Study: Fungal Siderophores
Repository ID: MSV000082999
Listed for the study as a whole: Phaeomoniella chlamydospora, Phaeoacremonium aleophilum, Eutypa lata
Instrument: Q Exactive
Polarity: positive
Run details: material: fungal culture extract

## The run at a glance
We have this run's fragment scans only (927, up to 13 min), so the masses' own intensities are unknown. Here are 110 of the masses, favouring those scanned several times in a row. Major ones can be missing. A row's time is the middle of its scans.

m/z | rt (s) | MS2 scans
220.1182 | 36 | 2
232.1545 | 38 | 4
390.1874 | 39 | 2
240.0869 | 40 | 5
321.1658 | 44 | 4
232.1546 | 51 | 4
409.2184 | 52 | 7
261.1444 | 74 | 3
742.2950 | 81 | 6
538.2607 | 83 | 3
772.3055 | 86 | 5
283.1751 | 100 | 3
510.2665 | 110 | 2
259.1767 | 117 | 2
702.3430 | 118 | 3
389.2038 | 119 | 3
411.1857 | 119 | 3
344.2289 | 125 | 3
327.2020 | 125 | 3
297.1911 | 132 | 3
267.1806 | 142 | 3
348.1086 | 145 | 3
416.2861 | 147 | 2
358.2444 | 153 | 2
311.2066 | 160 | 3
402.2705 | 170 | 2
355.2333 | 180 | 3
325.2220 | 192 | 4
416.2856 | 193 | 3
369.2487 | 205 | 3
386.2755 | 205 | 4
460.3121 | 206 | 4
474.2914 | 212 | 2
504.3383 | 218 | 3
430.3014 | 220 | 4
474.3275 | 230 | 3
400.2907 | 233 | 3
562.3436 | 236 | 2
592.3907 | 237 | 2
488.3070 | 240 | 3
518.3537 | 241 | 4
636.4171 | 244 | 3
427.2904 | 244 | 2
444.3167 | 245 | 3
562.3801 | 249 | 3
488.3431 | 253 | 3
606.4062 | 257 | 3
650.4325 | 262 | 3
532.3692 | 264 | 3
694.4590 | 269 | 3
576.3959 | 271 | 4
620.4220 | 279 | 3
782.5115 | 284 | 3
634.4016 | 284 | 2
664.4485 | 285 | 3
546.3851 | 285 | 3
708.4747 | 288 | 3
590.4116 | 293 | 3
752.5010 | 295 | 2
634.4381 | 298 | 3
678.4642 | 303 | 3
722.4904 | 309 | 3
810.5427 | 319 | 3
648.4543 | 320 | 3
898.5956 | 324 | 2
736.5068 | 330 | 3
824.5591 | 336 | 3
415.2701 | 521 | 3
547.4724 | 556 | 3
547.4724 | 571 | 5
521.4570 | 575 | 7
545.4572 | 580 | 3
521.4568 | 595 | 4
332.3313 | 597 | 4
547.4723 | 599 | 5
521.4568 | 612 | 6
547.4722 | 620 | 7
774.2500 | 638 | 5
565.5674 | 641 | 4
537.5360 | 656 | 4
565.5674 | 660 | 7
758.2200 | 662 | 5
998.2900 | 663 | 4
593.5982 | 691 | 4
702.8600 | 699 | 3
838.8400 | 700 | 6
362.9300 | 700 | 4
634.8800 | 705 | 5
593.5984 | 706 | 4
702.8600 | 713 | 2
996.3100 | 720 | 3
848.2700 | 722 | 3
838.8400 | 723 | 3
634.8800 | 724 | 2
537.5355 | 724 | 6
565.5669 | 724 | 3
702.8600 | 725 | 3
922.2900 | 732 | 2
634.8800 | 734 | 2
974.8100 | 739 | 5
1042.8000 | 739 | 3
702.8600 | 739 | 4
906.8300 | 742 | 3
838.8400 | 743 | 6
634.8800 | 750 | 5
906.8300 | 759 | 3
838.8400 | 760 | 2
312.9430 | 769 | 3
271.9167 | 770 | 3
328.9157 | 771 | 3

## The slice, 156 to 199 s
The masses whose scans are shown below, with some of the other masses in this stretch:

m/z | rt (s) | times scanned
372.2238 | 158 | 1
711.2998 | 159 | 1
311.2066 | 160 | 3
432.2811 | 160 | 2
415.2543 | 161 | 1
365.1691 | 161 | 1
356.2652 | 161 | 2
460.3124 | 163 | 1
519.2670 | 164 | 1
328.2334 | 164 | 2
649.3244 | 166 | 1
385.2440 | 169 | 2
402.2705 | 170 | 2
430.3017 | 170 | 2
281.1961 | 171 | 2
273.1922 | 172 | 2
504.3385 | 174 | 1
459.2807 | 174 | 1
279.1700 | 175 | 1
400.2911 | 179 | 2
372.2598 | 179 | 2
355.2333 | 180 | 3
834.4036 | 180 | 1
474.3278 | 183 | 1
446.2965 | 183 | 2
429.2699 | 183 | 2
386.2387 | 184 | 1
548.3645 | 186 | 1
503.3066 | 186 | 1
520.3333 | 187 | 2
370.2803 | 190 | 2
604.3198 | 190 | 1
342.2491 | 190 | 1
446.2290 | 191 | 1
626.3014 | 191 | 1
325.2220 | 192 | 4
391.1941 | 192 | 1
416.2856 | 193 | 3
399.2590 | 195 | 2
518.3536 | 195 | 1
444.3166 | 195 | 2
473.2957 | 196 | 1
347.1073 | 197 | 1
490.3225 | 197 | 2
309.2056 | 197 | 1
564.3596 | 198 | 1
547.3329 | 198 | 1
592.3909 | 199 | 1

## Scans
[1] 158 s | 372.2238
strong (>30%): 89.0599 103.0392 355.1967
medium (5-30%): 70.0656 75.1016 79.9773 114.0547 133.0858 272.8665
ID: Ion C15H34NO9+, likely [M+NH4]+ of C15H30O9; structure open. This scan alone may not settle the call. Estimated probability 0.76.
Assigned peaks:
89.0599 C4H9O2+
103.0392 C4H7O3+
355.1967 C15H31O9+ (loss of NH3)
Structure candidates for C15H30O9 [M+NH4]+, most likely first:
O=COCCOCCOCCOCCOCCOCCOCCO (in silico) (0.16)
O=C(O)CCOCCOCCOCCOCCOCCOCCO (0.04)
other (0.80)

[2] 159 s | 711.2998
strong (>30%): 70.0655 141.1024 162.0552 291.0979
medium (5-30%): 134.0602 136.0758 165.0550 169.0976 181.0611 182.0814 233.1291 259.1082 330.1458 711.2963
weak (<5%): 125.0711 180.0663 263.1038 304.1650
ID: Fragments with one fitting formula: 169.0976 C8H13N2O2+, 141.1024 C7H13N2O+, 136.0758 C8H10NO+, 70.0655 C4H8N+. Possible markers: 136.0758 (tyrosine immonium), 70.0655 (proline immonium). No formula scored well. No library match.

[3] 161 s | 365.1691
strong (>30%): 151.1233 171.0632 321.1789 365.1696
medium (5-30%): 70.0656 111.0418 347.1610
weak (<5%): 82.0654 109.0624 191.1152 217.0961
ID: Mass differences fit CO2 to 321.1789. Fragments with one fitting formula: 151.1233 C9H15N2+, 70.0656 C4H8N+. Ranked ion formulas (unconfirmed): C16H26N2NaO6+, score 0.44. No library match.

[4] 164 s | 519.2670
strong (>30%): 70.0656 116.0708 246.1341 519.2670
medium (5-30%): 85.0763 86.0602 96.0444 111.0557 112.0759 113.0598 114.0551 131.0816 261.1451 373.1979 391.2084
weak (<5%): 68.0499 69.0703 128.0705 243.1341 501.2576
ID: Fragments with one fitting formula: 131.0816 C5H11N2O2+, 116.0708 C5H10NO2+, 114.0551 C5H8NO2+, 113.0598 C6H9O2+, 112.0759 C6H10NO+, 111.0557 C5H7N2O+, 96.0444 C5H6NO+, 86.0602 C4H8NO+, 85.0763 C4H9N2+, 70.0656 C4H8N+. Possible markers: 70.0656 (proline immonium). Ranked ion formulas (unconfirmed): C22H39N4O10+, score 0.39. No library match.

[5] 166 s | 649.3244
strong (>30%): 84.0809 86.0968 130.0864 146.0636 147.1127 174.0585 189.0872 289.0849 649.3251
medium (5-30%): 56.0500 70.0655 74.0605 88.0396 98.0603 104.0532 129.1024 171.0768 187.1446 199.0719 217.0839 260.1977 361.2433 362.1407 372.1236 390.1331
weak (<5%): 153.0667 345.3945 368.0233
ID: Fragments with one fitting formula: 171.0768 C7H11N2O3+, 147.1127 C6H15N2O2+, 130.0864 C6H12NO2+, 129.1024 C6H13N2O+, 98.0603 C5H8NO+, 88.0396 C3H6NO2+, 86.0968 C5H12N+, 84.0809 C5H10N+, 74.0605 C3H8NO+, 70.0655 C4H8N+, 56.0500 C3H6N+. Possible markers: 86.0968 (leucine or isoleucine immonium), 84.0809 (lysine or pipecolate immonium). No formula scored well. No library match.

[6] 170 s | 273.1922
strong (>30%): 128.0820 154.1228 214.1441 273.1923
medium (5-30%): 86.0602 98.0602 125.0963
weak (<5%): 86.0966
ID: Ion C12H25N4O3+, likely [M+H]+ of C12H24N4O3; structure open. Estimated probability 0.74.
Assigned peaks:
86.0602 C4H8NO+
98.0602 C5H8NO+
125.0963 C8H13O+
128.0820 C5H10N3O+
154.1228 C9H16NO+
214.1441 C11H20NO3+ (loss of CH5N3)
273.1923 C12H25N4O3+ precursor
Structure candidates for C12H24N4O3 [M+H]+, most likely first:
COC(=O)C(CC(C)C)NC(=O)CCCN=C(N)N (in silico) (0.15)
other (0.85)

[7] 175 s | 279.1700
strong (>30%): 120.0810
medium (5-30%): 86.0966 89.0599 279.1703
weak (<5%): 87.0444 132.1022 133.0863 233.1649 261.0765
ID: [M+H]+ of C15H22N2O3; a weak lead is H-Phe-Leu-OH, CC(C)CC(NC(=O)C(N)Cc1ccccc1)C(=O)O or something close to it. Estimated probability 0.54.
Assigned peaks:
86.0966 C5H12N+
120.0810 C8H10N+
279.1703 C15H23N2O3+ precursor

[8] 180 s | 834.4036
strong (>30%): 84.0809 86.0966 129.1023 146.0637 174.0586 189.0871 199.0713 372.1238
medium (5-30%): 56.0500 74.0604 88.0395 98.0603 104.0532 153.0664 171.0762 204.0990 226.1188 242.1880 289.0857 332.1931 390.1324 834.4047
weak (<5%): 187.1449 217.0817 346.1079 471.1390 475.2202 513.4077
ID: Fragments with one fitting formula: 171.0762 C7H11N2O3+, 153.0664 C7H9N2O2+, 129.1023 C6H13N2O+, 98.0603 C5H8NO+, 88.0395 C3H6NO2+, 86.0966 C5H12N+, 84.0809 C5H10N+, 74.0604 C3H8NO+, 56.0500 C3H6N+. Possible markers: 86.0966 (leucine or isoleucine immonium), 84.0809 (lysine or pipecolate immonium). No formula scored well. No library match.

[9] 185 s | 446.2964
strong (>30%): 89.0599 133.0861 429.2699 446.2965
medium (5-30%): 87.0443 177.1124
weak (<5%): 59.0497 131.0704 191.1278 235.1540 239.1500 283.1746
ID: Ion C19H44NO10+, likely [M+NH4]+ of C19H40O10; structure open. Estimated probability 0.99.
Assigned peaks:
87.0443 C4H7O2+
89.0599 C4H9O2+
429.2699 C19H41O10+ (loss of NH3)
446.2965 C19H44NO10+ precursor
Structure candidates for C19H40O10 [M+NH4]+, most likely first:
CC(O)COCCOCCOCCOCCOCCOCCOCCOCCO (0.27)
CC(CO)OCCOCCOCCOCCOCCOCCOCCOCCO (in silico) (0.09)
nonaethylene glycol monomethyl ether, COCCOCCOCCOCCOCCOCCOCCOCCOCCO (0.07)
OCCCOCCOCCOCCOCCOCCOCCOCCOCCO (in silico) (0.04)
other (0.53)

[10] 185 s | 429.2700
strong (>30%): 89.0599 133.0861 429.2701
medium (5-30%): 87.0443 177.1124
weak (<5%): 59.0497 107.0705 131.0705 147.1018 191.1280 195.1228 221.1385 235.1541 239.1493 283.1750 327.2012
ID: Comes out with scan 9, and together they fit one molecule, C19H40O10, as [M+NH4]+ there and [M+H]+ here. The ion is then C19H41O10+.
Assigned peaks:
87.0443 C4H7O2+
89.0599 C4H9O2+
221.1385 C10H21O5+
239.1493 C10H23O6+
283.1750 C12H27O7+
429.2701 C19H41O10+ precursor
Structure candidates for C19H40O10 [M+H]+, most likely first:
CC(O)COCCOCCOCCOCCOCCOCCOCCOCCO (0.13)
CC(CO)OCCOCCOCCOCCOCCOCCOCCOCCO (in silico) (0.06)
OCCCOCCOCCOCCOCCOCCOCCOCCOCCO (in silico) (0.04)
nonaethylene glycol monomethyl ether, COCCOCCOCCOCCOCCOCCOCCOCCOCCO (0.04)
other (0.73)

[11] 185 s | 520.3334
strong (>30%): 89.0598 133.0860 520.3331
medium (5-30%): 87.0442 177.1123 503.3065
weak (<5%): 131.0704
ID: [M+NH4]+, C22H46O12, OCCOCCOCCOCCOCCOCCOCCOCCOCCOCCOCCO, undecaethylene glycol [level 2]. Belongs to Organooxygen compounds.
Assigned peaks:
87.0442 C4H7O2+
89.0598 C4H9O2+ (*CCOCCO)
131.0704 C6H11O3+
503.3065 C22H47O12+ (loss of NH3)
520.3331 C22H50NO12+ precursor

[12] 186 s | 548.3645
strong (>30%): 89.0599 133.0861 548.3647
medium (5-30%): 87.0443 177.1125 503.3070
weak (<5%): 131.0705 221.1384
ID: Ion C24H54NO12+, likely [M+NH4]+ of C24H50O12; structure open. Estimated probability 0.95. Class: Organooxygen compounds.
Assigned peaks:
87.0443 C4H7O2+
89.0599 C4H9O2+
503.3070 C22H47O12+ (loss of C2H7N)
548.3647 C24H54NO12+ precursor
Structure candidates for C24H50O12 [M+NH4]+, most likely first:
CCOCCOCCOCCOCCOCCOCCOCCOCCOCCOCCOCCO (in silico) (0.13)
other (0.87)

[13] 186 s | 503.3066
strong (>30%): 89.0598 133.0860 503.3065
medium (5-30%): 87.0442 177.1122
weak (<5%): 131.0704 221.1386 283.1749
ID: Comes out with scan 11, and together they fit one molecule, C22H46O12, as [M+NH4]+ there and [M+H]+ here. [M+H]+, C22H46O12, OCCOCCOCCOCCOCCOCCOCCOCCOCCOCCOCCO, undecaethylene glycol [level 2]. Belongs to Organic oxygen compounds / Organooxygen compounds.
Assigned peaks:
87.0442 C4H7O2+
89.0598 C4H9O2+ (*CCOCCO)
131.0704 C6H11O3+
221.1386 C10H21O5+ (*CCOCCOCCOCCOCCO)
283.1749 C12H27O7+ (*OCCOCCOCCOCCOCCOCCO)
503.3065 C22H47O12+ precursor

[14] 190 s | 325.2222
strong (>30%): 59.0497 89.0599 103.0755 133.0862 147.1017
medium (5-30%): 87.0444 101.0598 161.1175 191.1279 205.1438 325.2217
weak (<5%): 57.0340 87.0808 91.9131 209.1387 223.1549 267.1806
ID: Ion C15H33O7+, likely [M+H]+ of C15H32O7; structure open. Estimated probability 0.99. Class: Organooxygen compounds.
Assigned peaks:
59.0497 C3H7O+
87.0444 C4H7O2+
89.0599 C4H9O2+
101.0598 C5H9O2+
103.0755 C5H11O2+
147.1017 C7H15O3+
161.1175 C8H17O3+
191.1279 C9H19O4+
205.1438 C10H21O4+
325.2217 C15H33O7+ precursor
Structure candidates for C15H32O7 [M+H]+, most likely first:
OCCCOCCCOCCCOCCOCCOCCO (in silico) (0.06)
CCOCCOCCOCCOCCOCCOCCOC (0.05)
COCCOCCCOCCOCCOCCOCCOC (in silico) (0.03)
other (0.86)

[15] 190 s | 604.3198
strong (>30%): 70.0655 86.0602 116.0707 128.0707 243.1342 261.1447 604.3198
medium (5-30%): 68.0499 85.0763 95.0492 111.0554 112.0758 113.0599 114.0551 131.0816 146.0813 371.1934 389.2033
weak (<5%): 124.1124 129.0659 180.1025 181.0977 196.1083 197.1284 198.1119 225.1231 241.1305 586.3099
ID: Fragments with one fitting formula: 146.0813 C6H12NO3+, 131.0816 C5H11N2O2+, 128.0707 C6H10NO2+, 116.0707 C5H10NO2+, 114.0551 C5H8NO2+, 113.0599 C6H9O2+, 112.0758 C6H10NO+, 111.0554 C5H7N2O+, 95.0492 C6H7O+, 86.0602 C4H8NO+, 85.0763 C4H9N2+, 70.0655 C4H8N+, 68.0499 C4H6N+. Possible markers: 70.0655 (proline immonium). Ranked ion formulas (unconfirmed): C26H46N5O11+, score 0.30. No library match.

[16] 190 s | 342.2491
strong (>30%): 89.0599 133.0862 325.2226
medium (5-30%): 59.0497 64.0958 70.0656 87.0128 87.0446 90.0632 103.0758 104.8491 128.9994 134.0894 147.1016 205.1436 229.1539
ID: Comes out with scan 14, and together they fit one molecule, C15H32O7, as [M+H]+ there and [M+NH4]+ here. The ion is then C15H36NO7+.
Assigned peaks:
59.0497 C3H7O+
87.0446 C4H7O2+
89.0599 C4H9O2+
103.0758 C5H11O2+
147.1016 C7H15O3+
325.2226 C15H33O7+ (loss of NH3)

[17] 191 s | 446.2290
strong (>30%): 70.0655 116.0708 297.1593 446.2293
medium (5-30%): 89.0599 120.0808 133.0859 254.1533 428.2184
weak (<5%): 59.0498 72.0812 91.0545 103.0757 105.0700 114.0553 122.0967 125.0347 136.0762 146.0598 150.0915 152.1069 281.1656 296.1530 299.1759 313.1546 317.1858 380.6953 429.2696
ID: Best formula C23H31N3O6 as [M+H]+; not identified further.
Assigned peaks:
70.0655 C4H8N+
103.0757 C5H11O2+
105.0700 C8H9+
114.0553 C5H8NO2+
116.0708 C5H10NO2+
120.0808 C8H10N+
122.0967 C8H12N+
125.0347 C5H5N2O2+
150.0915 C9H12NO+
254.1533 C17H20NO+
281.1656 C18H21N2O+
297.1593 C18H21N2O2+
299.1759 C18H23N2O2+
317.1858 C18H25N2O3+
428.2184 C23H30N3O5+ (loss of H2O)
446.2293 C23H32N3O6+ precursor

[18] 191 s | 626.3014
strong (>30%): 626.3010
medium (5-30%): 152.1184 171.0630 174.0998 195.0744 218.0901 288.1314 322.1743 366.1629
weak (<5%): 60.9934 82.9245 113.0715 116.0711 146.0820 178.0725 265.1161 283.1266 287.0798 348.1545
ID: Fragments with one fitting formula: 152.1184 C8H14N3+, 146.0820 C6H12NO3+, 116.0711 C5H10NO2+, 113.0715 C5H9N2O+. No formula scored well. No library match.

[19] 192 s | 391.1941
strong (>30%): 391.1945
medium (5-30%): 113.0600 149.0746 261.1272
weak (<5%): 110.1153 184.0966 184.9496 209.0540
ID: Ion formula C16H32NaO9+; adduct and structure open. Another ion of the same compound would help confirm this.

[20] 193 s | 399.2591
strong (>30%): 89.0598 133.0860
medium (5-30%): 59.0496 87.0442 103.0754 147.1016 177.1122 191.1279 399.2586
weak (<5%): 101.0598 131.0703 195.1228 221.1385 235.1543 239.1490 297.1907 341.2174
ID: Ion formula C18H39O9+; adduct and structure open. Estimated probability 0.99. Class: Organooxygen compounds.
Assigned peaks:
59.0496 C3H7O+
87.0442 C4H7O2+
89.0598 C4H9O2+
103.0754 C5H11O2+
147.1016 C7H15O3+
191.1279 C9H19O4+
399.2586 C18H39O9+ precursor

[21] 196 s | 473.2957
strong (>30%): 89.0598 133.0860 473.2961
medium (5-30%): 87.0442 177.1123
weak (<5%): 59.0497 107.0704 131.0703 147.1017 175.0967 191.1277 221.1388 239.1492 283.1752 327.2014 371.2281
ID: Ion C21H45O11+, likely [M+H]+ of C21H44O11; structure open. Estimated probability 0.81.
Assigned peaks:
87.0442 C4H7O2+
89.0598 C4H9O2+
283.1752 C12H27O7+
473.2961 C21H45O11+ precursor

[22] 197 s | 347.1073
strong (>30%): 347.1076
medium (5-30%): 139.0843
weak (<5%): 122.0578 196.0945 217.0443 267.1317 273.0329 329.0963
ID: Mass differences fit H2O to 329.0963. Ranked ion formulas (unconfirmed): C11H20N2NaO9+, score 0.41; C12H24N2NaO4S2+, score 0.26. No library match.

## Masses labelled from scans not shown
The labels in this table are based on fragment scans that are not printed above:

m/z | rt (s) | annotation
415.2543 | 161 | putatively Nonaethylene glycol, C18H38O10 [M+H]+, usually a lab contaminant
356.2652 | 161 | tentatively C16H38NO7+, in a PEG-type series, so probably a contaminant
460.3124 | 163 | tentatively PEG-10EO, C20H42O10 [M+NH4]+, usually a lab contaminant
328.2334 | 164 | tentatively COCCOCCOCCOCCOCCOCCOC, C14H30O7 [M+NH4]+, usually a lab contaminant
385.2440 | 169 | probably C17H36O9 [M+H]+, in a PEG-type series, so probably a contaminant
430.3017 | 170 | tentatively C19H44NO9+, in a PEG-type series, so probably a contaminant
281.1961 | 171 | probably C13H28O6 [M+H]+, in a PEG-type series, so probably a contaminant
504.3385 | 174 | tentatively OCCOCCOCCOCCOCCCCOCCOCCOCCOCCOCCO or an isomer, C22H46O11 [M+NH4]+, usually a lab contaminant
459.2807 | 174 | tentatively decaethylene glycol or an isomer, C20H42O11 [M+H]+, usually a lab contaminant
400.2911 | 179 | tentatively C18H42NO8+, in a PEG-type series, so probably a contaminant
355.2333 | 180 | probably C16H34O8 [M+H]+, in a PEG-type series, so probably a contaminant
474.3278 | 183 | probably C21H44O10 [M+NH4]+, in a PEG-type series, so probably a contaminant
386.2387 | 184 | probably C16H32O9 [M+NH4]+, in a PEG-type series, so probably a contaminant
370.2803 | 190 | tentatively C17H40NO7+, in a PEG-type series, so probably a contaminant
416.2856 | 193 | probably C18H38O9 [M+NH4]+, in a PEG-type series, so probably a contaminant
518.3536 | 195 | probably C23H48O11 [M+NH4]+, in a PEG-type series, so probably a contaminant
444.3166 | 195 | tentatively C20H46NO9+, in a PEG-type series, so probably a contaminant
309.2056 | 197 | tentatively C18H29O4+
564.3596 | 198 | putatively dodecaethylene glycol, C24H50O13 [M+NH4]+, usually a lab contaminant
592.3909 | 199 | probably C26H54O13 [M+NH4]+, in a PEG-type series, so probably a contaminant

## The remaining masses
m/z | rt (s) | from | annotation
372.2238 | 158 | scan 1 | probably C15H30O9 [M+NH4]+
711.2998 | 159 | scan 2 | not assigned
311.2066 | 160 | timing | probably [M+H]+ of the molecule that gives 328.2334 (tentatively COCCOCCOCCOCCOCCOCCOC), usually a lab contaminant
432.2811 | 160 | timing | probably [M+NH4]+ of the molecule that gives 415.2543 (putatively Nonaethylene glycol), usually a lab contaminant
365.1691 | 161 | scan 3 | not assigned
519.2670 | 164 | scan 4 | not assigned
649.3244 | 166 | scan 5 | not assigned
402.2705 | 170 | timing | probably [M+NH4]+ of the molecule that gives 385.2440 (C17H36O9), in a PEG-type series, so probably a contaminant
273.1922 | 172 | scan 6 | probably C12H24N4O3 [M+H]+
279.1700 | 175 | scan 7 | tentatively H-Phe-Leu-OH or an isomer, C15H22N2O3 [M+H]+
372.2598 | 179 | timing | probably [M+NH4]+ of the molecule that gives 355.2333 (C16H34O8), in a PEG-type series, so probably a contaminant
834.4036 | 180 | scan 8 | not assigned
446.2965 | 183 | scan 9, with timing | probably [M+NH4]+ of the molecule that gives 429.2699 (C19H40O10), in a PEG-type series, so probably a contaminant
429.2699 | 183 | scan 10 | probably C19H40O10 [M+H]+, in a PEG-type series, so probably a contaminant
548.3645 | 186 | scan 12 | probably C24H50O12 [M+NH4]+, in a PEG-type series, so probably a contaminant
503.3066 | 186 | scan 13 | putatively undecaethylene glycol, C22H46O12 [M+H]+, usually a lab contaminant
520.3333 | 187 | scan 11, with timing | probably [M+NH4]+ of the molecule that gives 503.3066 (putatively undecaethylene glycol), usually a lab contaminant
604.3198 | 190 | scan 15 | not assigned
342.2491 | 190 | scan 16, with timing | probably [M+NH4]+ of the molecule that gives 325.2220 (C15H32O7), in a PEG-type series, so probably a contaminant
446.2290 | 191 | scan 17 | probably C23H31N3O6 [M+H]+
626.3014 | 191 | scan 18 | not assigned
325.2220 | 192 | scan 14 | probably C15H32O7 [M+H]+, in a PEG-type series, so probably a contaminant
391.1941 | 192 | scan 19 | probably C16H32NaO9+
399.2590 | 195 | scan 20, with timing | probably [M+H]+ of the molecule that gives 416.2856 (C18H38O9), in a PEG-type series, so probably a contaminant
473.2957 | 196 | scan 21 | probably C21H44O11 [M+H]+, in a PEG-type series, so probably a contaminant
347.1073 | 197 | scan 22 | not assigned
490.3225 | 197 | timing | probably [M+NH4]+ of the molecule that gives 473.2957 (C21H44O11), in a PEG-type series, so probably a contaminant
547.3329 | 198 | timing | probably [M+H]+ of the molecule that gives 564.3596 (putatively dodecaethylene glycol), usually a lab contaminant

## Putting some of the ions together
- At 161 s, 2 masses probably come from one molecule, putatively Nonaethylene glycol (C18H38O10), usually a lab contaminant: 415.2543 [M+H]+ and 432.2811 [M+NH4]+.
- At 164 s, 2 masses probably come from one molecule, tentatively COCCOCCOCCOCCOCCOCCOC (C14H30O7), usually a lab contaminant: 328.2334 [M+NH4]+ and 311.2066 [M+H]+.
- At 169 s, 2 masses probably come from one molecule, C17H36O9, in a PEG-type series, so probably a contaminant: 385.2440 [M+H]+ and 402.2705 [M+NH4]+.
- At 180 s, 2 masses probably come from one molecule, C16H34O8, in a PEG-type series, so probably a contaminant: 355.2333 [M+H]+ and 372.2598 [M+NH4]+.
- At 183 s, 2 masses probably come from one molecule, C19H40O10, in a PEG-type series, so probably a contaminant: 429.2699 [M+H]+ and 446.2965 [M+NH4]+.
- At 186 s, 2 masses probably come from one molecule, putatively undecaethylene glycol (C22H46O12), usually a lab contaminant: 503.3066 [M+H]+ and 520.3333 [M+NH4]+.
- At 192 s, 2 masses probably come from one molecule, C15H32O7, in a PEG-type series, so probably a contaminant: 325.2220 [M+H]+ and 342.2491 [M+NH4]+.
- At 193 s, 2 masses probably come from one molecule, C18H38O9, in a PEG-type series, so probably a contaminant: 416.2856 [M+NH4]+ and 399.2590 [M+H]+.
- At 196 s, 2 masses probably come from one molecule, C21H44O11, in a PEG-type series, so probably a contaminant: 473.2957 [M+H]+ and 490.3225 [M+NH4]+.
- At 198 s, 2 masses probably come from one molecule, putatively dodecaethylene glycol (C24H50O13), usually a lab contaminant: 564.3596 [M+NH4]+ and 547.3329 [M+H]+.